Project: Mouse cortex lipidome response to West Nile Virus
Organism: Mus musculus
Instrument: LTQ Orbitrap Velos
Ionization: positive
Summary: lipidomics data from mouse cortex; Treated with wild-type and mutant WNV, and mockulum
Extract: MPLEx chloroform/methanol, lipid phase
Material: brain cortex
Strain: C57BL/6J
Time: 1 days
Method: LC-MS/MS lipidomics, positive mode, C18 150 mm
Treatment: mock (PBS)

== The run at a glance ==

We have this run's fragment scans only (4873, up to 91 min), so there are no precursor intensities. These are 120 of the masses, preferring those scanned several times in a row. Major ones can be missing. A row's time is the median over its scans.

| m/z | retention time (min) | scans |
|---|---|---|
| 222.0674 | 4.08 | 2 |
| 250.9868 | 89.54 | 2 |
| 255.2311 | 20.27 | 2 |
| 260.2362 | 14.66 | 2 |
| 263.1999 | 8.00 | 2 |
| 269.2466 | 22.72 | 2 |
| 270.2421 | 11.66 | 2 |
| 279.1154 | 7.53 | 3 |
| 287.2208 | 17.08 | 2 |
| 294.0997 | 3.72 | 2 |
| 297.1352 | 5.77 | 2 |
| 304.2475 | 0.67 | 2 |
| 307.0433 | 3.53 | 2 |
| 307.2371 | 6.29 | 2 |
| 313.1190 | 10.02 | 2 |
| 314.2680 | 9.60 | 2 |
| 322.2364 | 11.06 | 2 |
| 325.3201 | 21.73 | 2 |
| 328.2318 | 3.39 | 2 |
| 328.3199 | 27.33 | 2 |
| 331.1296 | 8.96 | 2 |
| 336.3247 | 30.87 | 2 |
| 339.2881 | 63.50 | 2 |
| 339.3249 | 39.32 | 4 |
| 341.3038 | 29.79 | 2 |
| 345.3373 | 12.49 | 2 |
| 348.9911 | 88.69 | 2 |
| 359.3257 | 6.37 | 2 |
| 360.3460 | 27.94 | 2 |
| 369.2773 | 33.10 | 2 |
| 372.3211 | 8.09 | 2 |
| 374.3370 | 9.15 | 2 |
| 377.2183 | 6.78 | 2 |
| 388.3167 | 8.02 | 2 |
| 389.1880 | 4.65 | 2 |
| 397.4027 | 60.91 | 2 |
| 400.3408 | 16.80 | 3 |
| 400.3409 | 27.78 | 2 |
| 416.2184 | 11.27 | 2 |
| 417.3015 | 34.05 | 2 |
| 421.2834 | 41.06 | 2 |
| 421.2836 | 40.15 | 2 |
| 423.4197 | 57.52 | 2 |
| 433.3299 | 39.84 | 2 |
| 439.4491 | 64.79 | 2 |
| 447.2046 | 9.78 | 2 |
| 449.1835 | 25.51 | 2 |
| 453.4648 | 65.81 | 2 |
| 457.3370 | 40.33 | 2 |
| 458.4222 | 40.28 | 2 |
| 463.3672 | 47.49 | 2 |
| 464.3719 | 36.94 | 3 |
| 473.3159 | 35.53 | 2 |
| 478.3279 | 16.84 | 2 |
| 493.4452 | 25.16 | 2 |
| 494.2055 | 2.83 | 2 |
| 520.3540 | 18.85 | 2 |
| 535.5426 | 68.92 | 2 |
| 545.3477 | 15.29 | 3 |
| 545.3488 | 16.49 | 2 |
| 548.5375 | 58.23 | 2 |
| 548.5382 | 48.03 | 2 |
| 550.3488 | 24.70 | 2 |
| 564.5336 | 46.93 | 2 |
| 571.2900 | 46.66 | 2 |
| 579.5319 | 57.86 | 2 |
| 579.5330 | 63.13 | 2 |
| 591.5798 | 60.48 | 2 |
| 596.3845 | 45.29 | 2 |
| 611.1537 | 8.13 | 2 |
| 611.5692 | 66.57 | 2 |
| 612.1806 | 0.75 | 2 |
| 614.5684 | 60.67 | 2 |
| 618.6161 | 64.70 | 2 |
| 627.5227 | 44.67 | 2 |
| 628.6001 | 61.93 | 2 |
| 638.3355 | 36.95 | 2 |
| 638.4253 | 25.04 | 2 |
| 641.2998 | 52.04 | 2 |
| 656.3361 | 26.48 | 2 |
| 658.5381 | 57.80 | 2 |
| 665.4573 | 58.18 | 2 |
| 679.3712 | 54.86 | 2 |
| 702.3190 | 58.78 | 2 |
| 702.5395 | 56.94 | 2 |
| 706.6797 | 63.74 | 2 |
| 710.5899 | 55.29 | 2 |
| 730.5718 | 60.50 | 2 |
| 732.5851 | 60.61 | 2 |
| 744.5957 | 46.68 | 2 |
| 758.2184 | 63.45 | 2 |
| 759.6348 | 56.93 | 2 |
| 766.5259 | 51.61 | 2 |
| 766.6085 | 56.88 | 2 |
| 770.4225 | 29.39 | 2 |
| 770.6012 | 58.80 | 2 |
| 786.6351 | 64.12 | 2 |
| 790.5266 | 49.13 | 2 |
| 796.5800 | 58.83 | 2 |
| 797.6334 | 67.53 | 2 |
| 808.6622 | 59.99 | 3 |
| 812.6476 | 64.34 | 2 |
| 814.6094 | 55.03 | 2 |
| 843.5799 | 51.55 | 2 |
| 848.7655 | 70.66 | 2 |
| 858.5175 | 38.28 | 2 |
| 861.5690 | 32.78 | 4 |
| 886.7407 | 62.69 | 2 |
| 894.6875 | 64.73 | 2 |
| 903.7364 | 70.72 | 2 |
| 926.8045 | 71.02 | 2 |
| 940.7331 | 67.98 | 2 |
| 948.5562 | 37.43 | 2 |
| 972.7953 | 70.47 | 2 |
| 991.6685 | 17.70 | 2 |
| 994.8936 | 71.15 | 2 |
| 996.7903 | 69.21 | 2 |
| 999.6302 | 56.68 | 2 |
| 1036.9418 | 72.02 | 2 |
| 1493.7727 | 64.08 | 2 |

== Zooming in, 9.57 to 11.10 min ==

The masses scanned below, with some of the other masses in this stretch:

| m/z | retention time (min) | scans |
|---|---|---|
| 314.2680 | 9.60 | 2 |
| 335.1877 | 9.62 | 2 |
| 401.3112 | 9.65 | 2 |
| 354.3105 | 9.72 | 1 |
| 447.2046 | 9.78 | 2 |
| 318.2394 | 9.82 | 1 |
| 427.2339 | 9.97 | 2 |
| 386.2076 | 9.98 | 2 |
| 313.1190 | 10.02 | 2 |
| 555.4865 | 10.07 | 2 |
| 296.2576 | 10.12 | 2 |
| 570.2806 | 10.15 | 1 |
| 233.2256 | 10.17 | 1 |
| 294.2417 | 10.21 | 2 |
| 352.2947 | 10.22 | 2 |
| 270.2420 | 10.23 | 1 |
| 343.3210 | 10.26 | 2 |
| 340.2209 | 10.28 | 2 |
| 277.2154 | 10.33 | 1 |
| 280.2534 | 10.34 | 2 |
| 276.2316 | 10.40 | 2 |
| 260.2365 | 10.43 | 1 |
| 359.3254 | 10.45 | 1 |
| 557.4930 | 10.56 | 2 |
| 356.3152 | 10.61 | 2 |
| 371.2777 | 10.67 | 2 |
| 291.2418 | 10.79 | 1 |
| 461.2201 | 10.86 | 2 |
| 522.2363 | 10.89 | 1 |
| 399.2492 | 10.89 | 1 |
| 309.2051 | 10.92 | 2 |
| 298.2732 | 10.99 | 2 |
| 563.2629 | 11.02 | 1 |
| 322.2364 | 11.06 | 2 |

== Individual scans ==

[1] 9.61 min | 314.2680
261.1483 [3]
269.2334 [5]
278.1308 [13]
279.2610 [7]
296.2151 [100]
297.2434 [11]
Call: Ion formula C18H36NO3+; adduct and structure open. A better scan would help confirm this. Some main peaks are unassigned, so the spectrum may be mixed.

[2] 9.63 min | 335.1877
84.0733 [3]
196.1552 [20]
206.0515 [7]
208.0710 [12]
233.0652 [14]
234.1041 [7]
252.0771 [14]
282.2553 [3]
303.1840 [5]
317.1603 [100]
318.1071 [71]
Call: Ion formula C19H28ClN2O+; adduct and structure open. A better scan would help confirm this. Some main peaks are unassigned, so the spectrum may be mixed.

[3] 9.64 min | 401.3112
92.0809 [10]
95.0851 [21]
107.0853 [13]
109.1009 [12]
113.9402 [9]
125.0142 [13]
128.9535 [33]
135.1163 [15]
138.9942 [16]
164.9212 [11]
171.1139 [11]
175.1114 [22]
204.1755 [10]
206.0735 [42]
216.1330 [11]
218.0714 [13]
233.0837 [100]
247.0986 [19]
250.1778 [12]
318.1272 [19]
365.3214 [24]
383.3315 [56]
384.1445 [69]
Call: Low-mass fragments fit 135.1163 C10H15+, 109.1009 C8H13+, 107.0853 C8H11+, 95.0851 C7H11+.

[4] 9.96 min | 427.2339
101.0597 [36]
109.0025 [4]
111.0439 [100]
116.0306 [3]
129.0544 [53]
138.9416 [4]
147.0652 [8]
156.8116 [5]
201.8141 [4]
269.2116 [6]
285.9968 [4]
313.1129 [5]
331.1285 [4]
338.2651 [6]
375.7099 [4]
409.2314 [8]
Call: Candidate ion formulas, none certain: C22H36ClN2O4+ 0.11. Low-mass fragments fit 147.0652 C6H11O4+, 129.0544 C6H9O3+, 111.0439 C6H7O2+, 101.0597 C5H9O2+.

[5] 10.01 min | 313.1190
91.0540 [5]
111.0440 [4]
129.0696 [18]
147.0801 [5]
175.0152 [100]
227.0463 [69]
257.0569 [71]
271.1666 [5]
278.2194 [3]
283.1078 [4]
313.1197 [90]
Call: Candidate ion formulas, none certain: C15H22O5P+ 0.61. Top candidate: [M+H]+ of C15H21O5P. If C15H22O5P+: assigned ions: 283.1078 C14H20O4P+, 257.0569 C11H14O5P+, 227.0463 C10H12O4P+, 175.0152 C6H8O4P+, 147.0801 C10H11O+, 129.0696 C10H9+, 91.0540 C7H7+. Mass differences fit C4H8 to 257.0569.

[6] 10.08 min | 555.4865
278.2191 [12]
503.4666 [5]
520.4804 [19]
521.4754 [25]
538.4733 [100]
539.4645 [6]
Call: Tentative composition C36H63N2O2+. A better scan would help confirm this. Some main peaks are unassigned, so the spectrum may be mixed.

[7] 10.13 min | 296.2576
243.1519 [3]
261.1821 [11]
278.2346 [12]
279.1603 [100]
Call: Ion formula C18H34NO2+; adduct and structure open. A better scan would help confirm this. Some main peaks are unassigned, so the spectrum may be mixed.

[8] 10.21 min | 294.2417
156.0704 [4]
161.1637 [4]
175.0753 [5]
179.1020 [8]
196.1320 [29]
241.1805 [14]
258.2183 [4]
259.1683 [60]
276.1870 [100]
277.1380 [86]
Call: Ion formula C18H32NO2+; adduct and structure open. A better scan would help confirm this. Some main peaks are unassigned, so the spectrum may be mixed.

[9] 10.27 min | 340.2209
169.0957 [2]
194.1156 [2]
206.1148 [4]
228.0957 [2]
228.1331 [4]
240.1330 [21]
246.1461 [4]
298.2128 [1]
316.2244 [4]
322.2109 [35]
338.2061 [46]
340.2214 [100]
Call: Candidate ion formulas, none certain: C17H30N3O4+ 0.76. Top candidate: [M+H]+ of C17H29N3O4. If C17H30N3O4+: assigned ions: 322.2109 C17H28N3O3+, 240.1330 C11H18N3O3+, 228.1331 C10H18N3O3+. Mass differences fit H2O to 322.2109.

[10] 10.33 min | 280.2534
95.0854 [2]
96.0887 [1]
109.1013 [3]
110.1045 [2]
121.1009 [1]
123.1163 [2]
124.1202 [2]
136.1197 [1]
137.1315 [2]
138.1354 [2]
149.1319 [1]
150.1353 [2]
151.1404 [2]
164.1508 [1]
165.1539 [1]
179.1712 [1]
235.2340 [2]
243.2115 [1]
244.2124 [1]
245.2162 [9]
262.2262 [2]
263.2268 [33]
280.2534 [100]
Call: Tentative composition C18H32NO+. What was isolated is the M+2 isotope of that ion.

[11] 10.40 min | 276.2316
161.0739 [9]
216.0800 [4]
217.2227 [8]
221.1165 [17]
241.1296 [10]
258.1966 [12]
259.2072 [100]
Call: Ion formula C18H30NO+; adduct and structure open. A better scan would help confirm this.

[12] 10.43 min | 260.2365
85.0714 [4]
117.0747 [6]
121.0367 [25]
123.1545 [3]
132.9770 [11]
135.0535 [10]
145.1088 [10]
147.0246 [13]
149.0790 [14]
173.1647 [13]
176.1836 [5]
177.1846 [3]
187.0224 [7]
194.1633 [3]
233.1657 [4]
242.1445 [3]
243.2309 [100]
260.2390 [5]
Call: Ion formula C18H30N+; adduct and structure open. A better scan would help confirm this. Some main peaks are unassigned, so the spectrum may be mixed.

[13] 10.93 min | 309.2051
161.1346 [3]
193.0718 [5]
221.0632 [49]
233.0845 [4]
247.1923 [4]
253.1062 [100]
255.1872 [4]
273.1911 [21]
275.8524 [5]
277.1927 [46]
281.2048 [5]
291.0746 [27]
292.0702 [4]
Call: Ion formula C18H29O4+; adduct and structure open. A better scan would help confirm this. Some main peaks are unassigned, so the spectrum may be mixed.

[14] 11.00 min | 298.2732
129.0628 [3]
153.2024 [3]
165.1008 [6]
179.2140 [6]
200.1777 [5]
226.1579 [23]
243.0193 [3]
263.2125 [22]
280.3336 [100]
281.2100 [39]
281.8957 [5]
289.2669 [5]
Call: Tentative composition C18H36NO2+. Some main peaks are unassigned, so the spectrum may be mixed.

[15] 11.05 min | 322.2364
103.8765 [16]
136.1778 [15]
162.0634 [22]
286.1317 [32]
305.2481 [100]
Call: Ion formula C19H32NO3+; adduct and structure open.

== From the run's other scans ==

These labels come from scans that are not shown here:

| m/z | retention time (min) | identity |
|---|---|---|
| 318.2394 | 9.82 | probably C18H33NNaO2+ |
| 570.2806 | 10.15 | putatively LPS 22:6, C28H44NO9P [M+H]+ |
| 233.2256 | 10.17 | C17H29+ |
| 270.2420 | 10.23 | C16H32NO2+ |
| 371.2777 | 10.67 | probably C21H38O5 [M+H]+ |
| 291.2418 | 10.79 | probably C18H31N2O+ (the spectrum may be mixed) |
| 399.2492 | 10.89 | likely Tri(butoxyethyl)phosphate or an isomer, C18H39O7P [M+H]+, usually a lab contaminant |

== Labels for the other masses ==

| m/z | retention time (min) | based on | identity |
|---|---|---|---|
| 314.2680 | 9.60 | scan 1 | probably C18H36NO3+ (the spectrum may be mixed) |
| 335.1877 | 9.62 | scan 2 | probably C19H28ClN2O+ (the spectrum may be mixed) |
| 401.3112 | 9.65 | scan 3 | unknown |
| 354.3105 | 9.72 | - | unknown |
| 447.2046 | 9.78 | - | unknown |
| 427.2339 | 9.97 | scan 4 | unknown |
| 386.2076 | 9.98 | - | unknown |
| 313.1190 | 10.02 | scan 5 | unknown |
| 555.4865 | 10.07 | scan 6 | tentatively C36H63N2O2+ (the spectrum may be mixed) |
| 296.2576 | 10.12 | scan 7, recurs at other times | probably C18H34NO2+ (the spectrum may be mixed) (perhaps background, or a peak's tail) |
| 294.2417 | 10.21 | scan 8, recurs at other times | probably C18H32NO2+ (the spectrum may be mixed) (perhaps background, or a peak's tail) |
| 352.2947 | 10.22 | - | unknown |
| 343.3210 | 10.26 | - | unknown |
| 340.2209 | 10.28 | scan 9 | unknown |
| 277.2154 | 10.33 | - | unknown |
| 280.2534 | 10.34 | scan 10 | perhaps an isotope peak of C18H32NO+ |
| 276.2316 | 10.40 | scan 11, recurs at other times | probably C18H30NO+ (perhaps background, or a peak's tail) |
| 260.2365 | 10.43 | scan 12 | probably C18H30N+ (the spectrum may be mixed) |
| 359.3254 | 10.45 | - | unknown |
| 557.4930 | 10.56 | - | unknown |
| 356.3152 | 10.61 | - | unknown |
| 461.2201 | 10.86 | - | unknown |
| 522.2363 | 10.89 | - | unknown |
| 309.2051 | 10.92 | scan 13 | probably C18H29O4+ (the spectrum may be mixed) |
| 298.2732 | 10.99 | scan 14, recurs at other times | tentatively C18H36NO2+ (the spectrum may be mixed) (perhaps background, or a peak's tail) |
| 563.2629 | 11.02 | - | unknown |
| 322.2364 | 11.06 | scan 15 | probably C19H32NO3+ |